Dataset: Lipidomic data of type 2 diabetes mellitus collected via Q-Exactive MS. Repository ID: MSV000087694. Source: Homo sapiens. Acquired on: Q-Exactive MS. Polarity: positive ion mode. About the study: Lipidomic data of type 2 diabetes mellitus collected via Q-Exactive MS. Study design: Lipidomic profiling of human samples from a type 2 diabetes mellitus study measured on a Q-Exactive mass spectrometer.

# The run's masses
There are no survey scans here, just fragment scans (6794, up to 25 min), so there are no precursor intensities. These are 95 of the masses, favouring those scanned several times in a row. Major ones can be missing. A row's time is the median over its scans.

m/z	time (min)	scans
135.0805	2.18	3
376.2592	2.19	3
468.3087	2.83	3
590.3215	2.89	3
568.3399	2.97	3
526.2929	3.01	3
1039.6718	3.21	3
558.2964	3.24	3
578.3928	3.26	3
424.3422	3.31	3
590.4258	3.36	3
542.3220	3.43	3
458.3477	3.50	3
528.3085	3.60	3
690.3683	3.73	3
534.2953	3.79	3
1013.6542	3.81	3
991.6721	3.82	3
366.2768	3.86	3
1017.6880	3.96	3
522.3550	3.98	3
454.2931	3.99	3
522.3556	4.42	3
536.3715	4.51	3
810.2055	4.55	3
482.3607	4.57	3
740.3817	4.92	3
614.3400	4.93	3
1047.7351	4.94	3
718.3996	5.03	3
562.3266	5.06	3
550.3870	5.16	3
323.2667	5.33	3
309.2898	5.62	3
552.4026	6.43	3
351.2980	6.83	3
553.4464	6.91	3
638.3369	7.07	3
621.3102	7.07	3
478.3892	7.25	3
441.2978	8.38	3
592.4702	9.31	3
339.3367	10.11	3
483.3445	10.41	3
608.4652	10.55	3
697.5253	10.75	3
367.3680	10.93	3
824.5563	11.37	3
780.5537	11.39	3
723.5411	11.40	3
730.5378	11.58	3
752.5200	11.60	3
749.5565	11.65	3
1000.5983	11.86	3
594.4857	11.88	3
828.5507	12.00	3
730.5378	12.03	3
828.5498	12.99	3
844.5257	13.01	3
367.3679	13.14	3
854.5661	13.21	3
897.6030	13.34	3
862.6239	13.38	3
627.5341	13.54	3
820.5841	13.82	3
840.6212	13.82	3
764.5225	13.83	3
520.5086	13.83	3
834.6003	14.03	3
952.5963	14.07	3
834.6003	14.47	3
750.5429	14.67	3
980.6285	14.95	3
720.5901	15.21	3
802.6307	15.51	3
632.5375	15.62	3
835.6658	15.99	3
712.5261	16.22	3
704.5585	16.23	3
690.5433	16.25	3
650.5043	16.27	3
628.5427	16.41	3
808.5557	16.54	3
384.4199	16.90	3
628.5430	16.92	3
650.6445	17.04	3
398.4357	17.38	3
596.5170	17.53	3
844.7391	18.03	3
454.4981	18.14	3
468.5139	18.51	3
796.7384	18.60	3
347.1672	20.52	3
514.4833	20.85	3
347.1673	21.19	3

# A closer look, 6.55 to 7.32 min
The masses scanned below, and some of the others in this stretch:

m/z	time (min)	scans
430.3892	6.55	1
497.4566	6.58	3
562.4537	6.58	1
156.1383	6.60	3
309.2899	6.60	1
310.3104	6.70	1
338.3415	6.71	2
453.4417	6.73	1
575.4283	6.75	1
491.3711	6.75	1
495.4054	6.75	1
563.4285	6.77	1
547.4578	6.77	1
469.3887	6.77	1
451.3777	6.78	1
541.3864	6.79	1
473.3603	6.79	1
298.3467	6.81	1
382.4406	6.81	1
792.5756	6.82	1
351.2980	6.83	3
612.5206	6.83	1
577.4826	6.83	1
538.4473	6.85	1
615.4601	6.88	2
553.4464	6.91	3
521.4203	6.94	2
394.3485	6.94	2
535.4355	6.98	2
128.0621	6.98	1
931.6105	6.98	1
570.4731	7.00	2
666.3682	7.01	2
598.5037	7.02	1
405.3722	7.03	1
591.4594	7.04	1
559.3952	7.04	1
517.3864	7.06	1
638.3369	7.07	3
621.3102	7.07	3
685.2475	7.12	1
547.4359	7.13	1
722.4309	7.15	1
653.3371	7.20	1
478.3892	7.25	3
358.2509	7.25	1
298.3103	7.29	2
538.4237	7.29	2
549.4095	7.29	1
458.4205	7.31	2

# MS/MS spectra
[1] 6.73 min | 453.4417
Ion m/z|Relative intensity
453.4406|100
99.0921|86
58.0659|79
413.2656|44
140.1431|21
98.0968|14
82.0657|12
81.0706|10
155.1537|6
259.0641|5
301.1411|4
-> Small ions: 99.0921 C5H11N2+, 98.0968 C6H12N+, 82.0657 C5H8N+, 81.0706 C6H9+. No confident formula. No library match.

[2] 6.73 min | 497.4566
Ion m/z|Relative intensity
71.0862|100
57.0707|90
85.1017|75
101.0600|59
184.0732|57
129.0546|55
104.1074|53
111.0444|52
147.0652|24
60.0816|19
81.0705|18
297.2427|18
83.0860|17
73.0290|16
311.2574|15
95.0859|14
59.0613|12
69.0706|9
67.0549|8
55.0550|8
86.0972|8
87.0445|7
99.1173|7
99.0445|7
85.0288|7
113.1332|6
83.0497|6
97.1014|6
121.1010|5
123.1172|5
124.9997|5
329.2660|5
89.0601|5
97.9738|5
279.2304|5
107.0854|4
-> Small ions: 129.0546 C6H9O3+, 123.1172 C9H15+, 113.1332 C8H17+, 111.0444 C6H7O2+, 104.1074 C5H14NO+, 101.0600 C5H9O2+, 99.1173 C7H15+, 99.0445 C5H7O2+, 97.1014 C7H13+, 95.0859 C7H11+, 87.0445 C4H7O2+, 86.0972 C5H12N+, 85.1017 C6H13+, 85.0288 C4H5O2+, 83.0860 C6H11+, 83.0497 C5H7O+, 81.0705 C6H9+, 73.0290 C3H5O2+, 71.0862 C5H11+, 69.0706 C5H9+, 67.0549 C5H7+. Often a marker: 104.1074 (choline); isomers are possible. No confident formula. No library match.

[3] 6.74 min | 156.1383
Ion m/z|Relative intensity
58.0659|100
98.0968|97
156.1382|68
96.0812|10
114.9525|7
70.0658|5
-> Tentatively Triacetonamine, CC1(C)CC(=O)CC(C)(C)N1 (C9H17NO, [M+H]+). Estimated probability 0.66.
Peak assignments:
58.0659 C3H8N+ (C6H10O lost)
70.0658 C4H8N+ (C5H10O lost)
96.0812 C6H10N+ (C3H8O lost)
98.0968 C6H12N+ (C3H6O lost)
156.1382 C9H18NO+ precursor
Structure candidates for C9H17NO [M+H]+, most likely first:
Triacetonamine, CC1(C)CC(=O)CC(C)(C)N1 0.66
something else 0.34

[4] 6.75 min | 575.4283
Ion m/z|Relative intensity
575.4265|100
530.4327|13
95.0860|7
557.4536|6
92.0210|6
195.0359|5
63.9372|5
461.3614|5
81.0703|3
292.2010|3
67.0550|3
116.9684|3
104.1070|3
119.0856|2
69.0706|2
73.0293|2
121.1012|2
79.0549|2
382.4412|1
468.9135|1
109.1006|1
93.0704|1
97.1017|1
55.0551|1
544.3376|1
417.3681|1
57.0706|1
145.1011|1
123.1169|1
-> Small ions: 123.1169 C9H15+, 121.1012 C9H13+, 119.0856 C9H11+, 104.1070 C5H14NO+, 97.1017 C7H13+, 95.0860 C7H11+, 93.0704 C7H9+, 81.0703 C6H9+, 79.0549 C6H7+, 69.0706 C5H9+, 67.0550 C5H7+, 57.0706 C4H9+. Often a marker: 104.1070 (choline); isomers are possible. No confident formula. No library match.

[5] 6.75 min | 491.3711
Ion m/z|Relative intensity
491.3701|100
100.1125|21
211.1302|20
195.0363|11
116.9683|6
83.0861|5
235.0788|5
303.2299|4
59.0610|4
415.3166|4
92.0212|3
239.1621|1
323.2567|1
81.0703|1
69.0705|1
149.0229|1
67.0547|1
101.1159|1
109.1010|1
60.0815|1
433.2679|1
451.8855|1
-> Tentative composition C28H52NaO5+. This ion alone may not settle the call.

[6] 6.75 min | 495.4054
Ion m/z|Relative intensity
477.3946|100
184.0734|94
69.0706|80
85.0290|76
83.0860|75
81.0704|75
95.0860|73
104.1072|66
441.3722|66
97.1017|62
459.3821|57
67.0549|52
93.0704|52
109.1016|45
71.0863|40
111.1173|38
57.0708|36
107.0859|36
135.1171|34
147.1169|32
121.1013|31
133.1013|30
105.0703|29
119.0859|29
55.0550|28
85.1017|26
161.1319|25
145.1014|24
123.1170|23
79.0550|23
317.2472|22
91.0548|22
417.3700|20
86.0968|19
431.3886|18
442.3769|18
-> Small ions: 147.1169 C11H15+, 145.1014 C11H13+, 135.1171 C10H15+, 133.1013 C10H13+, 123.1170 C9H15+, 121.1013 C9H13+, 119.0859 C9H11+, 111.1173 C8H15+, 109.1016 C8H13+, 107.0859 C8H11+, 105.0703 C8H9+, 104.1072 C5H14NO+, 97.1017 C7H13+, 95.0860 C7H11+, 93.0704 C7H9+, 91.0548 C7H7+, 86.0968 C5H12N+, 85.1017 C6H13+, 85.0290 C4H5O2+, 83.0860 C6H11+, 81.0704 C6H9+, 79.0550 C6H7+, 71.0863 C5H11+, 69.0706 C5H9+, 67.0549 C5H7+. Often a marker: 104.1072 (choline), 91.0548 (benzyl or tropylium); isomers are possible. No confident formula. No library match.

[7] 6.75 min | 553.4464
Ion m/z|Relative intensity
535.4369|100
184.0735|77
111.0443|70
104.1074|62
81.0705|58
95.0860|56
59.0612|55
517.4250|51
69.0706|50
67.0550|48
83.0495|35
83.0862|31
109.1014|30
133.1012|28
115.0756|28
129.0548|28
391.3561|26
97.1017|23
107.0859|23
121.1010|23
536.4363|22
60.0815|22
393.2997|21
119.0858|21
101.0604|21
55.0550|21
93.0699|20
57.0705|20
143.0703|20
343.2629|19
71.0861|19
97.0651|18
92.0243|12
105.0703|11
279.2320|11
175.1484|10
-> Neutral losses: H2O to 535.4369. Small ions: 143.0703 C7H11O3+, 133.1012 C10H13+, 129.0548 C6H9O3+, 121.1010 C9H13+, 119.0858 C9H11+, 115.0756 C6H11O2+, 111.0443 C6H7O2+, 109.1014 C8H13+, 107.0859 C8H11+, 105.0703 C8H9+, 104.1074 C5H14NO+, 101.0604 C5H9O2+, 97.1017 C7H13+, 97.0651 C6H9O+, 95.0860 C7H11+, 93.0699 C7H9+, 92.0243 C4H2N3+, 83.0862 C6H11+, 83.0495 C5H7O+, 81.0705 C6H9+, 71.0861 C5H11+, 69.0706 C5H9+, 57.0705 C4H9+. Often a marker: 104.1074 (choline); isomers are possible. No confident formula. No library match.

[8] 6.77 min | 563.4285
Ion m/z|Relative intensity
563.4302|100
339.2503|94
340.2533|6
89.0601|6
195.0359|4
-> Tentative composition C32H60NaO6+.

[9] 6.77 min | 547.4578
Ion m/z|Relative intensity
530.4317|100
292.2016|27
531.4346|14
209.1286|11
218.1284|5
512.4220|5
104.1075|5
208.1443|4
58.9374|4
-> Likely formula C32H55N3O3 ([M+NH4]+, ion C32H59N4O3+). Estimated probability 0.82.
Peak assignments:
104.1075 C5H14NO+
208.1443 C11H18N3O+
209.1286 C11H17N2O2+
512.4220 C32H54N3O2+ (H2O + NH3 lost)
530.4317 C32H56N3O3+ (NH3 lost)
Structure candidates for C32H55N3O3 [M+NH4]+, most likely first:
CCCCCCCCCCCCCCCC(=O)Nc1cc(NC(=O)C(C)(C)C)cc(NC(=O)C(C)(C)C)c1 (in silico) 0.18
something else 0.82

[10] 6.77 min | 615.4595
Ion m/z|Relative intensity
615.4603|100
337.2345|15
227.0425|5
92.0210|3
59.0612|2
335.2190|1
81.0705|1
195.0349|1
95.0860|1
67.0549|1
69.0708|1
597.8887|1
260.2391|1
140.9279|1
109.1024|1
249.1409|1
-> Tentative composition C36H64NaO6+.

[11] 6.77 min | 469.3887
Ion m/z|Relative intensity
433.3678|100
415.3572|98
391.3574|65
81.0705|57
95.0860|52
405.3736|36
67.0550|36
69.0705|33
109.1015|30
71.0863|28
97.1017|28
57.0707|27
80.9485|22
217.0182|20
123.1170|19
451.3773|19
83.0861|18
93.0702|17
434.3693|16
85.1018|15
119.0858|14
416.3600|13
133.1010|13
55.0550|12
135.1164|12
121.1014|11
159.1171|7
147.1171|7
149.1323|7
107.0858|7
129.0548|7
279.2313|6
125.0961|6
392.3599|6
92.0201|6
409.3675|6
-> Likely formula C28H52O5 ([M+H]+, ion C28H53O5+). Estimated probability 0.78.
Peak assignments:
55.0550 C4H7+
57.0707 C4H9+
67.0550 C5H7+
69.0705 C5H9+
71.0863 C5H11+
81.0705 C6H9+
83.0861 C6H11+
85.1018 C6H13+
93.0702 C7H9+
95.0860 C7H11+
97.1017 C7H13+
107.0858 C8H11+
109.1015 C8H13+
119.0858 C9H11+
121.1014 C9H13+
123.1170 C9H15+
125.0961 C8H13O+
129.0548 C6H9O3+
133.1010 C10H13+
135.1164 C10H15+
147.1171 C11H15+
149.1323 C11H17+
159.1171 C12H15+
391.3574 C26H47O2+ (C2H6O3 lost)
405.3736 C27H49O2+ (CH2O2 + H2O lost)
415.3572 C28H47O2+ (3 H2O lost)
433.3678 C28H49O3+ (2 H2O lost)

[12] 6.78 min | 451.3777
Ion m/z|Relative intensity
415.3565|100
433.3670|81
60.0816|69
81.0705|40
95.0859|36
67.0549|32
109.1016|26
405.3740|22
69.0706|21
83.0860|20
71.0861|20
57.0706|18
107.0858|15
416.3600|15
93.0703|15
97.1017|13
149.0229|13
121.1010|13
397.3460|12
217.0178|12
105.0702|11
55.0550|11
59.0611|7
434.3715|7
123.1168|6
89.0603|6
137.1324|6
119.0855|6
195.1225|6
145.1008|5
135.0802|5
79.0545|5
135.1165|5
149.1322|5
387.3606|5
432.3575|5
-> Elutes with scan 11, and together they fit one molecule, C28H52O5, as [M+H]+ there and [M+H-H2O]+ here. The ion is then C28H51O4+.
Peak assignments:
55.0550 C4H7+
57.0706 C4H9+
67.0549 C5H7+
69.0706 C5H9+
71.0861 C5H11+
79.0545 C6H7+
81.0705 C6H9+
83.0860 C6H11+
93.0703 C7H9+
95.0859 C7H11+
97.1017 C7H13+
105.0702 C8H9+
107.0858 C8H11+
109.1016 C8H13+
119.0855 C9H11+
121.1010 C9H13+
123.1168 C9H15+
135.0802 C9H11O+
135.1165 C10H15+
137.1324 C10H17+
145.1008 C11H13+
149.1322 C11H17+
405.3740 C27H49O2+ (CH2O2 lost)

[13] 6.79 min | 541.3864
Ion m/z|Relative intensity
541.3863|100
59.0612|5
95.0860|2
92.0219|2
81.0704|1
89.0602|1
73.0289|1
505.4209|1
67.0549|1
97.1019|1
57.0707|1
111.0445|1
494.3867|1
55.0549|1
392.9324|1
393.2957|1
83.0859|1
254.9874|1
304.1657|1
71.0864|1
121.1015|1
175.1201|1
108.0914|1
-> Small ions: 121.1015 C9H13+, 111.0445 C6H7O2+, 97.1019 C7H13+, 95.0860 C7H11+, 89.0602 C4H9O2+, 83.0859 C6H11+, 81.0704 C6H9+, 73.0289 C3H5O2+, 67.0549 C5H7+, 55.0549 C4H7+. Often a marker: 89.0602 (polyethylene glycol unit); isomers are possible. No confident formula. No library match.

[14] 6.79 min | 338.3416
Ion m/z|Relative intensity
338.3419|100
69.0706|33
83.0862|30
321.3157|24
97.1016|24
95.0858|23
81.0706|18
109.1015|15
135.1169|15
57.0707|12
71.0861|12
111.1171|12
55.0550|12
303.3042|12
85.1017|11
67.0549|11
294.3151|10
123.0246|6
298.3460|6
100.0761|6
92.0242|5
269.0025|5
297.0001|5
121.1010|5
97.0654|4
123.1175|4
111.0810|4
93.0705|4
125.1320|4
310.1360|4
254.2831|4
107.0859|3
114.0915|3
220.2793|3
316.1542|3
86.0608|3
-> A weak lead: FA 22:1 amide, C22H43NO, [M+H]+. Estimated probability 0.56.
Peak assignments:
55.0550 C4H7+
57.0707 C4H9+
67.0549 C5H7+
69.0706 C5H9+
71.0861 C5H11+
81.0706 C6H9+
83.0862 C6H11+
85.1017 C6H13+
86.0608 C4H8NO+
93.0705 C7H9+
95.0858 C7H11+
97.0654 C6H9O+
97.1016 C7H13+
100.0761 C5H10NO+
107.0859 C8H11+
109.1015 C8H13+
111.0810 C7H11O+
111.1171 C8H15+
114.0915 C6H12NO+
121.1010 C9H13+
123.1175 C9H15+
125.1320 C9H17+
135.1169 C10H15+
321.3157 C22H41O+ (NH3 lost)
338.3419 C22H44NO+ precursor

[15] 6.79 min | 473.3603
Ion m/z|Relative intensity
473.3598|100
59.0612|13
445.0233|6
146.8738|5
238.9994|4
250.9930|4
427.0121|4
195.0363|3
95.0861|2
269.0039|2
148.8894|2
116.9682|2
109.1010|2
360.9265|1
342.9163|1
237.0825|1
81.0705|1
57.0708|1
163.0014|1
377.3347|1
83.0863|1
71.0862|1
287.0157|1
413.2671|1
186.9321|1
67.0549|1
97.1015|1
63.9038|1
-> Composition C28H50NaO4+; not identified further. This ion alone may not settle the call.

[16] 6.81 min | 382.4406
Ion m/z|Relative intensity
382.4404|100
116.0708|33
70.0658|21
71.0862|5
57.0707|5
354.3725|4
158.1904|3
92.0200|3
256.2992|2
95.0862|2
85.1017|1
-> Small ions: 158.1904 C10H24N+, 116.0708 C5H10NO2+, 95.0862 C7H11+, 71.0862 C5H11+, 70.0658 C4H8N+. Often a marker: 70.0658 (proline immonium); isomers are possible. No confident formula. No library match.

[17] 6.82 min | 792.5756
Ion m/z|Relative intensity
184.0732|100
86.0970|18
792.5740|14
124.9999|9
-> [M+H]+ of PC 34:1;O2, C42H82NO10P. Estimated probability 0.93.
Peak assignments:
86.0970 C5H12N+
124.9999 C2H6O4P+
184.0732 C5H15NO4P+
792.5740 C42H83NO10P+ precursor

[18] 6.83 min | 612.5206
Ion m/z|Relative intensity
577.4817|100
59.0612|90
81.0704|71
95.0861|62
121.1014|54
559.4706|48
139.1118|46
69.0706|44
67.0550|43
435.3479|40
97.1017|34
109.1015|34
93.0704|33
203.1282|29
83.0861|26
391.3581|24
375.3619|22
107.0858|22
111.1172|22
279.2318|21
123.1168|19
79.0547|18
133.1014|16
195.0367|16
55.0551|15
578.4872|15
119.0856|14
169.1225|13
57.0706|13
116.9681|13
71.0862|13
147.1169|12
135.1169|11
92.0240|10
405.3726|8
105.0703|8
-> Tentative composition C36H70NO6+. Estimated probability 0.53.
Peak assignments:
55.0551 C4H7+
57.0706 C4H9+
67.0550 C5H7+
69.0706 C5H9+
71.0862 C5H11+
79.0547 C6H7+
81.0704 C6H9+
83.0861 C6H11+
93.0704 C7H9+
95.0861 C7H11+
97.1017 C7H13+
105.0703 C8H9+
107.0858 C8H11+
109.1015 C8H13+
111.1172 C8H15+
119.0856 C9H11+
121.1014 C9H13+
123.1168 C9H15+
133.1014 C10H13+
135.1169 C10H15+
139.1118 C9H15O+
147.1169 C11H15+
169.1225 C10H17O2+
203.1282 C10H19O4+
279.2318 C18H31O2+
391.3581 C26H47O2+

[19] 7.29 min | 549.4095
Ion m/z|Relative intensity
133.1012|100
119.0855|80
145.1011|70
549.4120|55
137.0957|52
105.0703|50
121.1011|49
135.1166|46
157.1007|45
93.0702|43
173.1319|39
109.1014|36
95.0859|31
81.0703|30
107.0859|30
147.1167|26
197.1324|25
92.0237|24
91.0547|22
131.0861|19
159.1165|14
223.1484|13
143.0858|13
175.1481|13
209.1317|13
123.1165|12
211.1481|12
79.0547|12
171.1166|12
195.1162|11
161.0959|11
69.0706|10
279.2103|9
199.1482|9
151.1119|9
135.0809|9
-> Tentative composition C40H53O+. Estimated probability 0.66.
Peak assignments:
69.0706 C5H9+
79.0547 C6H7+
81.0703 C6H9+
91.0547 C7H7+
93.0702 C7H9+
95.0859 C7H11+
105.0703 C8H9+
107.0859 C8H11+
109.1014 C8H13+
119.0855 C9H11+
121.1011 C9H13+
123.1165 C9H15+
131.0861 C10H11+
133.1012 C10H13+
135.0809 C9H11O+
135.1166 C10H15+
137.0957 C9H13O+
143.0858 C11H11+
145.1011 C11H13+
147.1167 C11H15+
151.1119 C10H15O+
157.1007 C12H13+
159.1165 C12H15+
161.0959 C11H13O+
171.1166 C13H15+
175.1481 C13H19+
197.1324 C15H17+
199.1482 C15H19+
211.1481 C16H19+
223.1484 C17H19+
549.4120 C40H53O+ precursor

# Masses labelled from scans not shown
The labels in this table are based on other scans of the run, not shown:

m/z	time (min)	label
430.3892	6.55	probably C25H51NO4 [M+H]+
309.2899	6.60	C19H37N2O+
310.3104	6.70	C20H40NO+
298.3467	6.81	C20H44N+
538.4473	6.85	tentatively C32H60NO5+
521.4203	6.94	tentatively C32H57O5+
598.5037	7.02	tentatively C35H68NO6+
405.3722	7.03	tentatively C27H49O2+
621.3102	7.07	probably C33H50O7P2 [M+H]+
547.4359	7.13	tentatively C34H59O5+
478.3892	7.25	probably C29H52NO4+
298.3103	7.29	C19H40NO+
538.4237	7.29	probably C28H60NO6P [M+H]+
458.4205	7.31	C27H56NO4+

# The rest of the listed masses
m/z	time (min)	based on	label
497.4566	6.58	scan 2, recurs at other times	unlabelled (perhaps background, or a peak's tail)
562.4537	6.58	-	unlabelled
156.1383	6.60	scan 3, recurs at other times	tentatively Triacetonamine, C9H17NO [M+H]+, usually a lab contaminant (perhaps background, or a peak's tail)
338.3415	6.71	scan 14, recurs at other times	tentatively FA 22:1 amide, C22H43NO [M+H]+, usually a lab contaminant (perhaps background, or a peak's tail)
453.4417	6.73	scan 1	unlabelled
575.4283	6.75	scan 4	unlabelled
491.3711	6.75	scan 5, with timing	probably [M+Na]+ of the molecule that gives 469.3887 (C28H52O5)
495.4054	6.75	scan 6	unlabelled
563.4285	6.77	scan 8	tentatively C32H60NaO6+
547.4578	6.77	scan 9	probably C32H55N3O3 [M+NH4]+
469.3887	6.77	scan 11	probably C28H52O5 [M+H]+
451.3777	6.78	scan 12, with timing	probably [M+H-H2O]+ of the molecule that gives 469.3887 (C28H52O5)
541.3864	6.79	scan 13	unlabelled
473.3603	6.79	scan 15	probably C28H50NaO4+
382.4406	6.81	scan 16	unlabelled
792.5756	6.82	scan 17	PC 34:1;O2, C42H82NO10P [M+H]+
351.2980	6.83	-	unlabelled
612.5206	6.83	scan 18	tentatively C36H70NO6+
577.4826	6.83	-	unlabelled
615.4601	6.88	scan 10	tentatively C36H64NaO6+
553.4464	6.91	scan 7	unlabelled
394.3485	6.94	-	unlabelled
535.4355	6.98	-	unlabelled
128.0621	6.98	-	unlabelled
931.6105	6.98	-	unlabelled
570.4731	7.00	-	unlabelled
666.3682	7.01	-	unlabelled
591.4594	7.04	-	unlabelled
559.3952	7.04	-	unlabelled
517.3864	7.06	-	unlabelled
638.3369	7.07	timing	probably [M+NH4]+ of the molecule that gives 621.3102 (C33H50O7P2)
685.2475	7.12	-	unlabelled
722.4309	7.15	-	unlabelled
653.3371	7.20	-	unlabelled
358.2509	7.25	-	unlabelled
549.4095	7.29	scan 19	tentatively C40H53O+

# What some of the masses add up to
- At 6.77 min, 3 masses probably come from one molecule, C28H52O5: 469.3887 [M+H]+, 491.3711 [M+Na]+ and 451.3777 [M+H-H2O]+.
- At 7.07 min, 2 masses probably come from one molecule, C33H50O7P2: 621.3102 [M+H]+ and 638.3369 [M+NH4]+.